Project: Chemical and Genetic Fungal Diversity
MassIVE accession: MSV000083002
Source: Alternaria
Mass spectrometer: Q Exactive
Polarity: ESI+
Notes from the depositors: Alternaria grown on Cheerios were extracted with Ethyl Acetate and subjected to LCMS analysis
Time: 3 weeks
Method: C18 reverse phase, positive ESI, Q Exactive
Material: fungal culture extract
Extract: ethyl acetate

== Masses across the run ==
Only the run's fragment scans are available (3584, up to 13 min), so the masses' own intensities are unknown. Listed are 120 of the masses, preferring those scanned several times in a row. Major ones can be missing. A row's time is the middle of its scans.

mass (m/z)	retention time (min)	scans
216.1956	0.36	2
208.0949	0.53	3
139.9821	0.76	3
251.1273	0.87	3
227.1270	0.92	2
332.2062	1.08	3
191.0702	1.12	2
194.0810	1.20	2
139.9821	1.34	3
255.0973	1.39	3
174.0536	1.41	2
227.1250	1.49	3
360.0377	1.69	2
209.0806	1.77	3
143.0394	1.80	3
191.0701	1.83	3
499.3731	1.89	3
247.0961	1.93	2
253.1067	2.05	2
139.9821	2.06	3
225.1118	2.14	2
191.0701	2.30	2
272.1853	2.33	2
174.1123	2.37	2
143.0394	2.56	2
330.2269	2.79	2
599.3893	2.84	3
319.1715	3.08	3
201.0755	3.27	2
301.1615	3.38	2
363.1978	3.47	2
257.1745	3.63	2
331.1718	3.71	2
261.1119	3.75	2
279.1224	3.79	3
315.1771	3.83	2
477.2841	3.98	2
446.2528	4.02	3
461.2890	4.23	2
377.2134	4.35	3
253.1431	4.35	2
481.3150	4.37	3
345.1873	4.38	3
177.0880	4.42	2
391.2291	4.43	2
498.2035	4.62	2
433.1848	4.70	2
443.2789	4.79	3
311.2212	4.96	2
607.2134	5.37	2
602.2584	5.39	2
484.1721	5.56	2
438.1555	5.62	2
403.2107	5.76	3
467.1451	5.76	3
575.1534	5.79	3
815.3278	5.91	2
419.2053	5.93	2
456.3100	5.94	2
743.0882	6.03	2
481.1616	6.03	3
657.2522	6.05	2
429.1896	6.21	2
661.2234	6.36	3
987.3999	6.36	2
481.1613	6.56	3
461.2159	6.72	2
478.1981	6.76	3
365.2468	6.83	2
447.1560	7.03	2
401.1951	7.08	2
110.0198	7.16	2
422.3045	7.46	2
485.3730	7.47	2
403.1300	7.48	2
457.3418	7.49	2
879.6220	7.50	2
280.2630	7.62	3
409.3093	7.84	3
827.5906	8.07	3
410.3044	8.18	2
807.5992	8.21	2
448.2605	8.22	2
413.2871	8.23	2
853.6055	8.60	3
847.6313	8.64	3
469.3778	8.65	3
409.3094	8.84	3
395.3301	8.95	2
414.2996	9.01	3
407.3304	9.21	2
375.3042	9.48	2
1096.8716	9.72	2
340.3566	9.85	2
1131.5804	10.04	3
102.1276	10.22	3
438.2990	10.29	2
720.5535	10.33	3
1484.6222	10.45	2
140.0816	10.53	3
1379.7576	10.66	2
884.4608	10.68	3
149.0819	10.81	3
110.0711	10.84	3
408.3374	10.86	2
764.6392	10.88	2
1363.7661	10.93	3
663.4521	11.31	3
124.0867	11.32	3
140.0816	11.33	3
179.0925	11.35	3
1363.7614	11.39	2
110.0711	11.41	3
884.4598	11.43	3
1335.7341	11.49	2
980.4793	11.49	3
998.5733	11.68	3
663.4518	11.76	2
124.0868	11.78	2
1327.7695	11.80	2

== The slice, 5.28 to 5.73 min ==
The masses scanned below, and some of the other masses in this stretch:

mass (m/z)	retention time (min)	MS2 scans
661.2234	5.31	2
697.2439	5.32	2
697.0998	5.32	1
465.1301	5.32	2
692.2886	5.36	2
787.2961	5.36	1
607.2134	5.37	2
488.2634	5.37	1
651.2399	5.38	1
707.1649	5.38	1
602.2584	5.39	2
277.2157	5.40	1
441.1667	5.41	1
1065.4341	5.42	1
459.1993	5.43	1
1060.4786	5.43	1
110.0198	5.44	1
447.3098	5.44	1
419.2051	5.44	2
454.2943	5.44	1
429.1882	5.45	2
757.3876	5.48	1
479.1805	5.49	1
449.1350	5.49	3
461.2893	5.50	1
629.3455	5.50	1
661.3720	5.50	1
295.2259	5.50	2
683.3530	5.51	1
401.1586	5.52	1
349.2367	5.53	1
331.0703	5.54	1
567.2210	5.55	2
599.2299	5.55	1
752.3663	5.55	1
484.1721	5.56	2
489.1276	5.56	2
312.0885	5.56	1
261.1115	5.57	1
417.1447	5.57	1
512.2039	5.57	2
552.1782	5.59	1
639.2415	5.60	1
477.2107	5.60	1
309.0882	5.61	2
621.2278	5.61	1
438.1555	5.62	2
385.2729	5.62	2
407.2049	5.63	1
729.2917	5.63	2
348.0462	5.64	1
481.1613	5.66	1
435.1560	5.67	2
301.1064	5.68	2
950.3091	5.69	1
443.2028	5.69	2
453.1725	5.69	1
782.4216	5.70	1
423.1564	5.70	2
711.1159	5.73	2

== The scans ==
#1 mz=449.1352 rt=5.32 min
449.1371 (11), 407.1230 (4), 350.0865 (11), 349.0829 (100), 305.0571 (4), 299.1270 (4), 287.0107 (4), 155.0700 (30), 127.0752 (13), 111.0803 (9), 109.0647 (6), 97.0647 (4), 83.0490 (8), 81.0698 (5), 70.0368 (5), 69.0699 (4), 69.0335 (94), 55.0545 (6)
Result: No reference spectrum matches. Formula: undetermined. Small ions: 155.0700 C8H11O3+, 127.0752 C7H11O2+, 111.0803 C7H11O+, 109.0647 C7H9O+, 83.0490 C5H7O+, 81.0698 C6H9+, 69.0335 C4H5O+, 55.0545 C4H7+.

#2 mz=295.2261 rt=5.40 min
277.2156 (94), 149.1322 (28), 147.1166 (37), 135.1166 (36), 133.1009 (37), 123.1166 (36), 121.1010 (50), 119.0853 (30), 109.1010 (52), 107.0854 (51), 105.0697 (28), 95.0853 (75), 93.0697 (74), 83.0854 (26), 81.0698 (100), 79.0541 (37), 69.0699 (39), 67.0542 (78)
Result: Composition C18H31O3+; not identified further. Confidence 1.00.
Assigned peaks:
- 67.0542: C5H7+
- 69.0699: C5H9+
- 79.0541: C6H7+
- 81.0698: C6H9+
- 83.0854: C6H11+
- 93.0697: C7H9+
- 95.0853: C7H11+
- 105.0697: C8H9+
- 107.0854: C8H11+
- 109.1010: C8H13+
- 119.0853: C9H11+
- 121.1010: C9H13+
- 123.1166: C9H15+
- 133.1009: C10H13+
- 135.1166: C10H15+
- 147.1166: C11H15+
- 149.1322: C11H17+
- 277.2156: C18H29O2+ (loss of H2O)

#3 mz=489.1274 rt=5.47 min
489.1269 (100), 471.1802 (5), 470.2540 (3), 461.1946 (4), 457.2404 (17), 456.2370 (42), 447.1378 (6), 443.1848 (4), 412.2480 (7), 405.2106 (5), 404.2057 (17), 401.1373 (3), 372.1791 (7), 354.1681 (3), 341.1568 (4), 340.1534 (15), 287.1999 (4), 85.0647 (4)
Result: Composition C23H27ClNaO8+; not identified further. Another ion of the same compound would help confirm this.

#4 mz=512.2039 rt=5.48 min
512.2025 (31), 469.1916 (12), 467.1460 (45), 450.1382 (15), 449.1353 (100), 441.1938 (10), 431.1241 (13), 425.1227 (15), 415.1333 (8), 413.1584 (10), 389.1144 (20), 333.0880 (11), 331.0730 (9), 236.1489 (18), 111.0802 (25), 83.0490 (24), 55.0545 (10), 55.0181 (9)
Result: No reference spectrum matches. Formula: undetermined. Losses from the precursor: C2H7N to 467.1460. Small ions: 111.0802 C7H11O+, 83.0490 C5H7O+, 55.0545 C4H7+, 55.0181 C3H3O+.

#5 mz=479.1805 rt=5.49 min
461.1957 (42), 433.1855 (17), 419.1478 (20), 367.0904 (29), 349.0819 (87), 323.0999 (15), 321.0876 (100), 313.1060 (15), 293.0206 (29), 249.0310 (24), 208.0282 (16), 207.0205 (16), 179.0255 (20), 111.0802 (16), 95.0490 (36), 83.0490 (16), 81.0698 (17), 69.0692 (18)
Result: Tentative composition C26H27N2O7+. Confidence 0.81.
Assigned peaks:
- 69.0692: C5H9+
- 81.0698: C6H9+
- 83.0490: C5H7O+
- 95.0490: C6H7O+
- 111.0802: C7H11O+
- 313.1060: C18H17O5+
- 321.0876: C18H13N2O4+
- 323.0999: C15H17NO7+•
- 349.0819: C19H13N2O5+
- 367.0904: C19H15N2O6+
- 419.1478: C25H23O6+ (loss of CH4N2O)

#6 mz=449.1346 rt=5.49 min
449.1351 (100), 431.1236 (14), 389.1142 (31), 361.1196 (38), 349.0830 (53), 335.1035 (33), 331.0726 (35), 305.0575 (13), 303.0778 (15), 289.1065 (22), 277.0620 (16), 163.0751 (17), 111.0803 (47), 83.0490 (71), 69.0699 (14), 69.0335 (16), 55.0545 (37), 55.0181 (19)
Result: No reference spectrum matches. Candidate ion formulas, none certain: C22H26O8P+, score 0.71; C23H26ClO7+, score 0.11. Assuming C22H26O8P+: peaks explained: 431.1236 C22H24O7P+, 389.1142 C20H22O6P+, 361.1196 C19H22O5P+, 349.0830 C17H18O6P+, 335.1035 C17H20O5P+, 331.0726 C17H16O5P+, 305.0575 C15H14O5P+, 303.0778 C16H16O4P+, 289.1065 C16H17O5+, 277.0620 C14H14O4P+, 163.0751 C10H11O2+, 111.0803 C7H11O+, 83.0490 C5H7O+, 69.0699 C5H9+, 69.0335 C4H5O+, 55.0545 C4H7+, 55.0181 C3H3O+. Losses from the precursor: H2O to 431.1236, C2H4O2 to 389.1142, C6H10O4 to 303.0778.

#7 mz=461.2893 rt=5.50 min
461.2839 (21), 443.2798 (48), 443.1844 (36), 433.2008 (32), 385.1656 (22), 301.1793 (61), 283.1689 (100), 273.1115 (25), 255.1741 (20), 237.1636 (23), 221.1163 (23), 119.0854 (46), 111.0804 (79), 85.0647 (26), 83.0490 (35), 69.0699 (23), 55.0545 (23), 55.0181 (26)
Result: Composition C27H41O6+; not identified further. Confidence 0.99.
Assigned peaks:
- 55.0181: C3H3O+
- 55.0545: C4H7+
- 69.0699: C5H9+
- 83.0490: C5H7O+
- 85.0647: C5H9O+
- 111.0804: C7H11O+
- 119.0854: C9H11+
- 221.1163: C13H17O3+
- 237.1636: C18H21+
- 255.1741: C18H23O+
- 273.1115: C16H17O4+
- 283.1689: C19H23O2+
- 301.1793: C19H25O3+
- 443.2798: C27H39O5+ (loss of H2O)
- 461.2839: precursor

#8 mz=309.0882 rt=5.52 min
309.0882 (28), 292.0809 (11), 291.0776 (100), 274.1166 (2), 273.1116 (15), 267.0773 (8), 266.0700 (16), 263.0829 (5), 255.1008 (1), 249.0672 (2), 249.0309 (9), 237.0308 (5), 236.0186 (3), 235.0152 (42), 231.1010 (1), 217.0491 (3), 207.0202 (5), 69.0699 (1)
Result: Ion C16H18ClO4+, likely [M+H]+ of C16H17ClO4; structure open. Confidence 0.86.
Assigned peaks:
- 207.0202: C11H8ClO2+
- 235.0152: C12H8ClO3+ (loss of C4H10O)
- 237.0308: C12H10ClO3+ (loss of C4H8O)
- 249.0309: C13H10ClO3+ (loss of C3H8O)
- 263.0829: C15H16ClO2+ (loss of CH2O2)
- 266.0700: C14H15ClO3+•
- 267.0773: C14H16ClO3+ (loss of C2H2O)
- 273.1116: C16H17O4+ (loss of HCl)
- 291.0776: C16H16ClO3+ (loss of H2O)
- 309.0882: precursor

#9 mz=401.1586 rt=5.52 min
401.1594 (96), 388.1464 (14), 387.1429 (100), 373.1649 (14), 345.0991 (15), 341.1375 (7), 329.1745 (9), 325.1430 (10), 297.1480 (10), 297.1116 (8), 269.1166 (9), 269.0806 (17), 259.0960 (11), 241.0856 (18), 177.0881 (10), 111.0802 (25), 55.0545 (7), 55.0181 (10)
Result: Tentative composition C22H25O7+. Confidence 0.84.
Assigned peaks:
- 55.0181: C3H3O+
- 55.0545: C4H7+
- 111.0802: C7H11O+
- 241.0856: C15H13O3+
- 259.0960: C15H15O4+
- 269.0806: C16H13O4+
- 269.1166: C17H17O3+
- 297.1116: C18H17O4+
- 297.1480: C19H21O3+
- 325.1430: C20H21O4+ (loss of C2H4O3)
- 329.1745: C20H25O4+ (loss of C2O3)
- 341.1375: C20H21O5+ (loss of C2H4O2)
- 373.1649: C21H25O6+ (loss of CO)
- 387.1429: C21H23O7+ (loss of CH2)
- 401.1594: precursor

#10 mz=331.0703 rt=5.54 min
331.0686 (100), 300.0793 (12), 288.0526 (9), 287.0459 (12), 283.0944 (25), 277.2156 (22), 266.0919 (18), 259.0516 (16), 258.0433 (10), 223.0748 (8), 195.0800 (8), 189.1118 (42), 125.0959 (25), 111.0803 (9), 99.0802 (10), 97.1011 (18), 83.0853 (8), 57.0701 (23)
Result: Elutes with scan 8, and together they fit one molecule, C16H17ClO4, as [M+H]+ there and [M+Na]+ here. That would make the ion C16H17ClNaO4+.
Assigned peaks:
- 57.0701: C4H9+
- 83.0853: C6H11+
- 97.1011: C7H13+
- 99.0802: C6H11O+
- 111.0803: C7H11O+
- 125.0959: C8H13O+
- 195.0800: C14H11O+
- 223.0748: C15H11O2+
- 258.0433: C15H11ClO2+•
- 259.0516: C15H12ClO2+
- 266.0919: C15H15NaO3+•
- 283.0944: C15H16NaO4+ (loss of CHCl)
- 288.0526: C14H14ClNaO3+•
- 331.0686: precursor

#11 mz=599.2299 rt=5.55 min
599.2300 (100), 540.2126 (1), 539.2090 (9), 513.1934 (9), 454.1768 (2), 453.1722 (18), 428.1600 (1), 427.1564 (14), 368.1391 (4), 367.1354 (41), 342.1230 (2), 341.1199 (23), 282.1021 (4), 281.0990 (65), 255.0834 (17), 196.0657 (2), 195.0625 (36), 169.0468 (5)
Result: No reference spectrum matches. Formula: undetermined. Losses from the precursor: C2H4O2 to 539.2090, C6H10O4 to 453.1722.

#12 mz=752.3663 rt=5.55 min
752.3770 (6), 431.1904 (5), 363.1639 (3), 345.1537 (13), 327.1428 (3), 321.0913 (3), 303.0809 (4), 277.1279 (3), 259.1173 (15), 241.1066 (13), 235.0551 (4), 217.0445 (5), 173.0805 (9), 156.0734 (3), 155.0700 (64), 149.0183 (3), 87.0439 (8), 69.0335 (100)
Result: Ion C34H58NO17+, likely [M+NH4]+ of C34H54O17; structure open. Confidence 0.79. Likely class: Carboxylic acids and derivatives.
Assigned peaks:
- 69.0335: C4H5O+
- 87.0439: C4H7O2+
- 155.0700: C8H11O3+
- 173.0805: C8H13O4+
- 241.1066: C12H17O5+
- 259.1173: C12H19O6+
- 345.1537: C16H25O8+
- 431.1904: C20H31O10+
- 752.3770: precursor
Chance of each structure for C34H54O17 [M+NH4]+:
- 0.22 CCOC(=O)CC(C)OC(=O)CC(C)OC(=O)CC(C)OC(=O)CC(C)OC(=O)CC(C)OC(=O)CC(C)OC(=O)CC(C)OC(=O)CC(C)O (in silico)
- 0.78 other

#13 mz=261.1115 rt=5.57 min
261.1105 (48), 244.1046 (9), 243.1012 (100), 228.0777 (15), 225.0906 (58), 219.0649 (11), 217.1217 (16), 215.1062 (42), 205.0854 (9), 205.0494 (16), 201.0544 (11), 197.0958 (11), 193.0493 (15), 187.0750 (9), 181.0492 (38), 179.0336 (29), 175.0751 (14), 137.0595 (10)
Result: Composition C15H17O4+; not identified further. Confidence 1.00.
Assigned peaks:
- 137.0595: C8H9O2+
- 175.0751: C11H11O2+ (loss of C4H6O2)
- 179.0336: C9H7O4+ (loss of C6H10)
- 181.0492: C9H9O4+ (loss of C6H8)
- 187.0750: C12H11O2+ (loss of C3H6O2)
- 193.0493: C10H9O4+ (loss of C5H8)
- 197.0958: C14H13O+ (loss of CH2O2 + H2O)
- 201.0544: C12H9O3+ (loss of C3H8O)
- 205.0494: C11H9O4+ (loss of C4H8)
- 205.0854: C12H13O3+ (loss of C3H4O)
- 215.1062: C14H15O2+ (loss of CH2O2)
- 217.1217: C14H17O2+ (loss of CO2)
- 219.0649: C12H11O4+ (loss of C3H6)
- 225.0906: C15H13O2+ (loss of 2 H2O)
- 228.0777: C14H12O3+•
- 243.1012: C15H15O3+ (loss of H2O)
- 261.1105: precursor

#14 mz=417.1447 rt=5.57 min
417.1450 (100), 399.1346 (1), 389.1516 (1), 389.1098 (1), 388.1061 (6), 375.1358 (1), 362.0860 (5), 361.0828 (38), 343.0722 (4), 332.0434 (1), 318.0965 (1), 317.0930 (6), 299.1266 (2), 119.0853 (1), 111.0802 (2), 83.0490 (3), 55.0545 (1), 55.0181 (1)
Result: Tentative composition C19H26N2NaO5S+. Confidence 0.51.
Assigned peaks:
- 83.0490: C5H7O+
- 111.0802: C7H11O+
- 299.1266: C18H19O4+
- 317.0930: C14H18N2NaO3S+
- 343.0722: C15H16N2NaO4S+ (loss of C4H10O)
- 361.0828: C15H18N2NaO5S+ (loss of C4H8)
- 388.1061: C17H21N2NaO5S+•
- 417.1450: precursor

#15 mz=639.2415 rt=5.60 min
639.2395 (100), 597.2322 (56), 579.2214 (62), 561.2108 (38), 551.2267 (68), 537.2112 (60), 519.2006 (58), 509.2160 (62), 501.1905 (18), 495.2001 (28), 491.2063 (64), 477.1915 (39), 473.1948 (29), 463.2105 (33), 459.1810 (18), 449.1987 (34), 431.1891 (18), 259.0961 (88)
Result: [M+H]+ of C34H38O12; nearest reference CC(=O)OC1(C)C(=O)C2=COC3(C=C2C(=C2C(=O)C(C)(OC(C)=O)C(=O)C4=COC5(CCCC(C)O5)CC42)C1=O)CCCC(C)O3, or a close isomer.
Assigned peaks:
- 259.0961: C15H15O4+
- 459.1810: C28H27O6+
- 463.2105: C28H31O6+
- 473.1948: C29H29O6+
- 477.1915: C28H29O7+
- 491.2063: C29H31O7+
- 495.2001: C28H31O8+
- 501.1905: C30H29O7+
- 509.2160: C29H33O8+
- 519.2006: C30H31O8+
- 537.2112: C30H33O9+
- 551.2267: C31H35O9+ (loss of C3H4O3)
- 561.2108: C32H33O9+ (loss of C2H6O3)
- 579.2214: C32H35O10+ (loss of C2H4O2)
- 597.2322: C32H37O11+ (loss of C2H2O)
- 639.2395: precursor

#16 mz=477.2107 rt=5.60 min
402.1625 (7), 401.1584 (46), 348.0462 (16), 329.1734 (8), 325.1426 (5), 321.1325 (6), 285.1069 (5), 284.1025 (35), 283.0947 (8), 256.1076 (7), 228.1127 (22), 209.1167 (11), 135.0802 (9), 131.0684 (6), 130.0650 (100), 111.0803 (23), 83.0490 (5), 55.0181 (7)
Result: Tentative composition C25H33O9+. Another ion of the same compound would help confirm this.

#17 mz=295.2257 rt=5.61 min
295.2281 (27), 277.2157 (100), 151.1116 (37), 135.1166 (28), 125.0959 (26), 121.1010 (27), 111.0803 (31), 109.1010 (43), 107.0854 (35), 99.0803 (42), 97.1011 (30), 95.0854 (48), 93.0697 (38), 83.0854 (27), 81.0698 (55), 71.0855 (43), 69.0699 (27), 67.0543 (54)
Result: Composition C18H31O3+; not identified further. Confidence 1.00.
Assigned peaks:
- 67.0543: C5H7+
- 69.0699: C5H9+
- 71.0855: C5H11+
- 81.0698: C6H9+
- 83.0854: C6H11+
- 93.0697: C7H9+
- 95.0854: C7H11+
- 97.1011: C7H13+
- 99.0803: C6H11O+
- 107.0854: C8H11+
- 109.1010: C8H13+
- 111.0803: C7H11O+
- 121.1010: C9H13+
- 125.0959: C8H13O+
- 135.1166: C10H15+
- 151.1116: C10H15O+
- 277.2157: C18H29O2+ (loss of H2O)
- 295.2281: precursor

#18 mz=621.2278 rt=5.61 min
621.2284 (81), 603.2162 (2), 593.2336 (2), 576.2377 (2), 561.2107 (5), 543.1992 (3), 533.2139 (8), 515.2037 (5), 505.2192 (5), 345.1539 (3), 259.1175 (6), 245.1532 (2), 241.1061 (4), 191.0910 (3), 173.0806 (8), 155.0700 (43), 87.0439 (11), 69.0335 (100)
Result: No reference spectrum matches. Candidate ion formulas, none certain: C29H37N2O13+, score 0.76; C32H38NaO11+, score 0.15. If right, neutral C29H36N2O13, [M+H]+. Assuming C29H37N2O13+: fragments: 533.2139 C26H33N2O10+, 515.2037 C26H31N2O9+, 505.2192 C25H33N2O9+, 259.1175 C12H19O6+, 241.1061 C12H17O5+, 173.0806 C8H13O4+, 155.0700 C8H11O3+, 87.0439 C4H7O2+, 69.0335 C4H5O+.

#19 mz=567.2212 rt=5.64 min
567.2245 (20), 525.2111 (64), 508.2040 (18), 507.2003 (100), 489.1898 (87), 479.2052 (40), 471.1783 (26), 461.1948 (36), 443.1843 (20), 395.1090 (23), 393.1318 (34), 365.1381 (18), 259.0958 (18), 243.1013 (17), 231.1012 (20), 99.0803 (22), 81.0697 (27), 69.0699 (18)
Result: Composition C31H35O10+; not identified further. Confidence 0.95.
Assigned peaks:
- 69.0699: C5H9+
- 81.0697: C6H9+
- 99.0803: C6H11O+
- 231.1012: C14H15O3+
- 243.1013: C15H15O3+
- 259.0958: C15H15O4+
- 365.1381: C22H21O5+
- 393.1318: C23H21O6+
- 443.1843: C28H27O5+
- 461.1948: C28H29O6+
- 471.1783: C29H27O6+
- 479.2052: C28H31O7+ (loss of C3H4O3)
- 489.1898: C29H29O7+ (loss of C2H6O3)
- 507.2003: C29H31O8+ (loss of C2H4O2)
- 525.2111: C29H33O9+ (loss of C2H2O)
- 567.2245: precursor

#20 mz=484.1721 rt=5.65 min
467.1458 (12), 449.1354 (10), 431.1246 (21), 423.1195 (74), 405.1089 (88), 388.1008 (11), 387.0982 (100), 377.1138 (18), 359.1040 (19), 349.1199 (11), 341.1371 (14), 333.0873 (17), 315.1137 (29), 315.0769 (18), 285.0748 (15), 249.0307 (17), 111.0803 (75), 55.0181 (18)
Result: Tentative composition C23H31ClNO8+. Confidence 0.58.
Assigned peaks:
- 55.0181: C3H3O+
- 111.0803: C7H11O+
- 249.0307: C13H10ClO3+
- 285.0748: C13H16ClNO4+•
- 315.1137: C19H20ClO2+
- 333.0873: C18H18ClO4+
- 349.1199: C19H22ClO4+
- 359.1040: C20H20ClO4+
- 377.1138: C20H22ClO5+
- 387.0982: C21H20ClO5+
- 405.1089: C21H22ClO6+
- 423.1195: C21H24ClO7+ (loss of C2H7NO)
- 431.1246: C23H24ClO6+ (loss of 2 H2O + NH3)
- 449.1354: C23H26ClO7+ (loss of H2O + NH3)
- 467.1458: C23H28ClO8+ (loss of NH3)
Chance of each structure for C23H27ClO8 [M+NH4]+:
- 0.18 Chaetoviridin I, CCC(C)C=CC1=CC2=C(Cl)C(=O)C3(C)OC(=O)C4=C(C(C)C(C)O)OC(O1)C2(O)C43O
- 0.82 other

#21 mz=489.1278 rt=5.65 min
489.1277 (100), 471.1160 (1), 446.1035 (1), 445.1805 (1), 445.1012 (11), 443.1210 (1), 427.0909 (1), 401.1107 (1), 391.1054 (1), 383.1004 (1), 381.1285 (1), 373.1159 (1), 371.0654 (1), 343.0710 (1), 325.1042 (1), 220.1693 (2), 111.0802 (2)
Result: Ion C23H27ClNaO8+, likely [M+Na]+ of C23H27ClO8; structure open. Another ion of the same compound would help confirm this. Confidence 0.86.
Assigned peaks:
- 111.0802: C7H11O+
- 343.0710: C17H17ClNaO4+
- 371.0654: C18H17ClNaO5+
- 373.1159: C19H23ClNaO4+
- 383.1004: C20H21ClNaO4+
- 401.1107: C20H23ClNaO5+ (loss of C3H4O3)
- 427.0909: C21H21ClNaO6+ (loss of C2H6O2)
- 443.1210: C22H25ClNaO6+ (loss of CH2O2)
- 445.1012: C21H23ClNaO7+ (loss of C2H4O)
- 471.1160: C23H25ClNaO7+ (loss of H2O)
- 489.1277: precursor

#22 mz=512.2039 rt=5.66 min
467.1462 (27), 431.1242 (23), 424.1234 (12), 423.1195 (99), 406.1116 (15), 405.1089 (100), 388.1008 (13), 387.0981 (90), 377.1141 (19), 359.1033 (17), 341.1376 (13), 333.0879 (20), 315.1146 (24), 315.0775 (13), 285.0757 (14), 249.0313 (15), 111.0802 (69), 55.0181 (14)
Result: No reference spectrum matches. Formula: undetermined. Losses from the precursor: C2H7N to 467.1462. Small ions: 111.0802 C7H11O+, 55.0181 C3H3O+.

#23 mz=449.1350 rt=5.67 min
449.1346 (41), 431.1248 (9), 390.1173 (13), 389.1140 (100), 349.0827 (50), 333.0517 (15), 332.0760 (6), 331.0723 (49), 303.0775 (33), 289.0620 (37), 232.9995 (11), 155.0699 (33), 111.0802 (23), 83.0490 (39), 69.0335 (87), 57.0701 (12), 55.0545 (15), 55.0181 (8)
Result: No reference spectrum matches. Candidate ion formulas, none certain: C23H26ClO7+, score 0.18. Losses from the precursor: C2H4O2 to 389.1140, C6H10O4 to 303.0775. Small ions: 155.0699 C8H11O3+, 111.0802 C7H11O+, 83.0490 C5H7O+, 69.0335 C4H5O+, 57.0701 C4H9+, 55.0545 C4H7+, 55.0181 C3H3O+.

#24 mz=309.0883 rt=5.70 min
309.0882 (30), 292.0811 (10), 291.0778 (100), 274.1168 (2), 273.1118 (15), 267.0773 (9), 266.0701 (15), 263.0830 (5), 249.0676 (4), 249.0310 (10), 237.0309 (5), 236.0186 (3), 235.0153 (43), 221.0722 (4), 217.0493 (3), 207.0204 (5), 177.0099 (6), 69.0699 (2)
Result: Ion C16H18ClO4+, likely [M+H]+ of C16H17ClO4; structure open. Confidence 0.86.
Assigned peaks:
- 177.0099: C10H6ClO+
- 207.0204: C11H8ClO2+
- 235.0153: C12H8ClO3+ (loss of C4H10O)
- 237.0309: C12H10ClO3+ (loss of C4H8O)
- 249.0310: C13H10ClO3+ (loss of C3H8O)
- 263.0830: C15H16ClO2+ (loss of CH2O2)
- 266.0701: C14H15ClO3+•
- 267.0773: C14H16ClO3+ (loss of C2H2O)
- 273.1118: C16H17O4+ (loss of HCl)
- 291.0778: C16H16ClO3+ (loss of H2O)
- 309.0882: precursor

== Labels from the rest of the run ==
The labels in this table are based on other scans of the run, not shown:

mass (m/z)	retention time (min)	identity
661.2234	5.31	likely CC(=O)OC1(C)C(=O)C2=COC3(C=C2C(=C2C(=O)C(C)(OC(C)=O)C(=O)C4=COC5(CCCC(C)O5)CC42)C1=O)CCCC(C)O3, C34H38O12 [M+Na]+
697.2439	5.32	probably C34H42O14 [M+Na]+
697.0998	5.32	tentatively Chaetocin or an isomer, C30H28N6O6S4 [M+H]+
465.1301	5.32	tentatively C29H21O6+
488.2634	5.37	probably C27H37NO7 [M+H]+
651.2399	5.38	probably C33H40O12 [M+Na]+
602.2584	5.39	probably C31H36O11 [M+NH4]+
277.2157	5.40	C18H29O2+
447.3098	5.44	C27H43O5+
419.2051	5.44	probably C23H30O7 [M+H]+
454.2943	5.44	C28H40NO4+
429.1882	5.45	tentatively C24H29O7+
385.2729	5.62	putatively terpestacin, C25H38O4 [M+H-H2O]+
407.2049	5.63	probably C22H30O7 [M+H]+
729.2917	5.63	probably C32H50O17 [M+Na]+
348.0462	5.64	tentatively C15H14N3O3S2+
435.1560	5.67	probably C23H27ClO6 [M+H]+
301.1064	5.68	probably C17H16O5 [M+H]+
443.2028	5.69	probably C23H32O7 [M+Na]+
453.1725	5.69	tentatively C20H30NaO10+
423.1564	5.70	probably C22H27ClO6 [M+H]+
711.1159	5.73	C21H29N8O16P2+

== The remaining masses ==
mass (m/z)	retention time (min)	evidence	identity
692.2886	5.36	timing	probably [M+NH4]+ of the molecule that gives 697.2439 (C34H42O14)
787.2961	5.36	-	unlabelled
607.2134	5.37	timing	probably [M+Na]+ of the molecule that gives 602.2584 (C31H36O11)
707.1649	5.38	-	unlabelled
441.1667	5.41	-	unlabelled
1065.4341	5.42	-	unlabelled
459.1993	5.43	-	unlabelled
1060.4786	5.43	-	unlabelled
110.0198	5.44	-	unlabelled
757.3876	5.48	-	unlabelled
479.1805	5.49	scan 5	tentatively C26H27N2O7+
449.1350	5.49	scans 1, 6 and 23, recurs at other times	unlabelled (perhaps background, or a peak's tail)
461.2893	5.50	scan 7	C27H41O6+
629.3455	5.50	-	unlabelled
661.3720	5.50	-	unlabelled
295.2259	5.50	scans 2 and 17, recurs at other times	C18H31O3+ (perhaps background, or a peak's tail)
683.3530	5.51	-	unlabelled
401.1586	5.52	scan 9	tentatively C22H25O7+
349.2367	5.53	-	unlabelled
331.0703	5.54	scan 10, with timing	probably [M+Na]+ of the molecule that gives 309.0882 (C16H17ClO4)
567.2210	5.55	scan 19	C31H35O10+
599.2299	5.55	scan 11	unlabelled
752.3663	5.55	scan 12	probably C34H54O17 [M+NH4]+
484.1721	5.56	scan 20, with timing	probably [M+NH4]+ of the molecule that gives 489.1276 (C23H27ClO8)
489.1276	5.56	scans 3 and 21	probably C23H27ClO8 [M+Na]+
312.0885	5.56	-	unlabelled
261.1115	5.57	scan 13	C15H17O4+
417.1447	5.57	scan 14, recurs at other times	tentatively C19H26N2NaO5S+ (perhaps background, or a peak's tail)
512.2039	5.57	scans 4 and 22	unlabelled
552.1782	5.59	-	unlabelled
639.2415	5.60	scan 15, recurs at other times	tentatively CC(=O)OC1(C)C(=O)C2=COC3(C=C2C(=C2C(=O)C(C)(OC(C)=O)C(=O)C4=COC5(CCCC(C)O5)CC42)C1=O)CCCC(C)O3 or an isomer, C34H38O12 [M+H]+ (perhaps background, or a peak's tail)
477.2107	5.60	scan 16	tentatively C25H33O9+
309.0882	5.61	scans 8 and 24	probably C16H17ClO4 [M+H]+
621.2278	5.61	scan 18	unlabelled
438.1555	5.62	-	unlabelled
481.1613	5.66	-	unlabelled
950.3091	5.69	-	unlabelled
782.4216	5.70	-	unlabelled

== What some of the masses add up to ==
- At 5.32 min, 2 masses probably come from one molecule, C34H42O14: 697.2439 [M+Na]+ and 692.2886 [M+NH4]+.
- At 5.39 min, 2 masses probably come from one molecule, C31H36O11: 602.2584 [M+NH4]+ and 607.2134 [M+Na]+.
- At 5.56 min, 2 masses probably come from one molecule, C23H27ClO8: 489.1276 [M+Na]+ and 484.1721 [M+NH4]+.
- At 5.61 min, 2 masses probably come from one molecule, C16H17ClO4: 309.0882 [M+H]+ and 331.0703 [M+Na]+.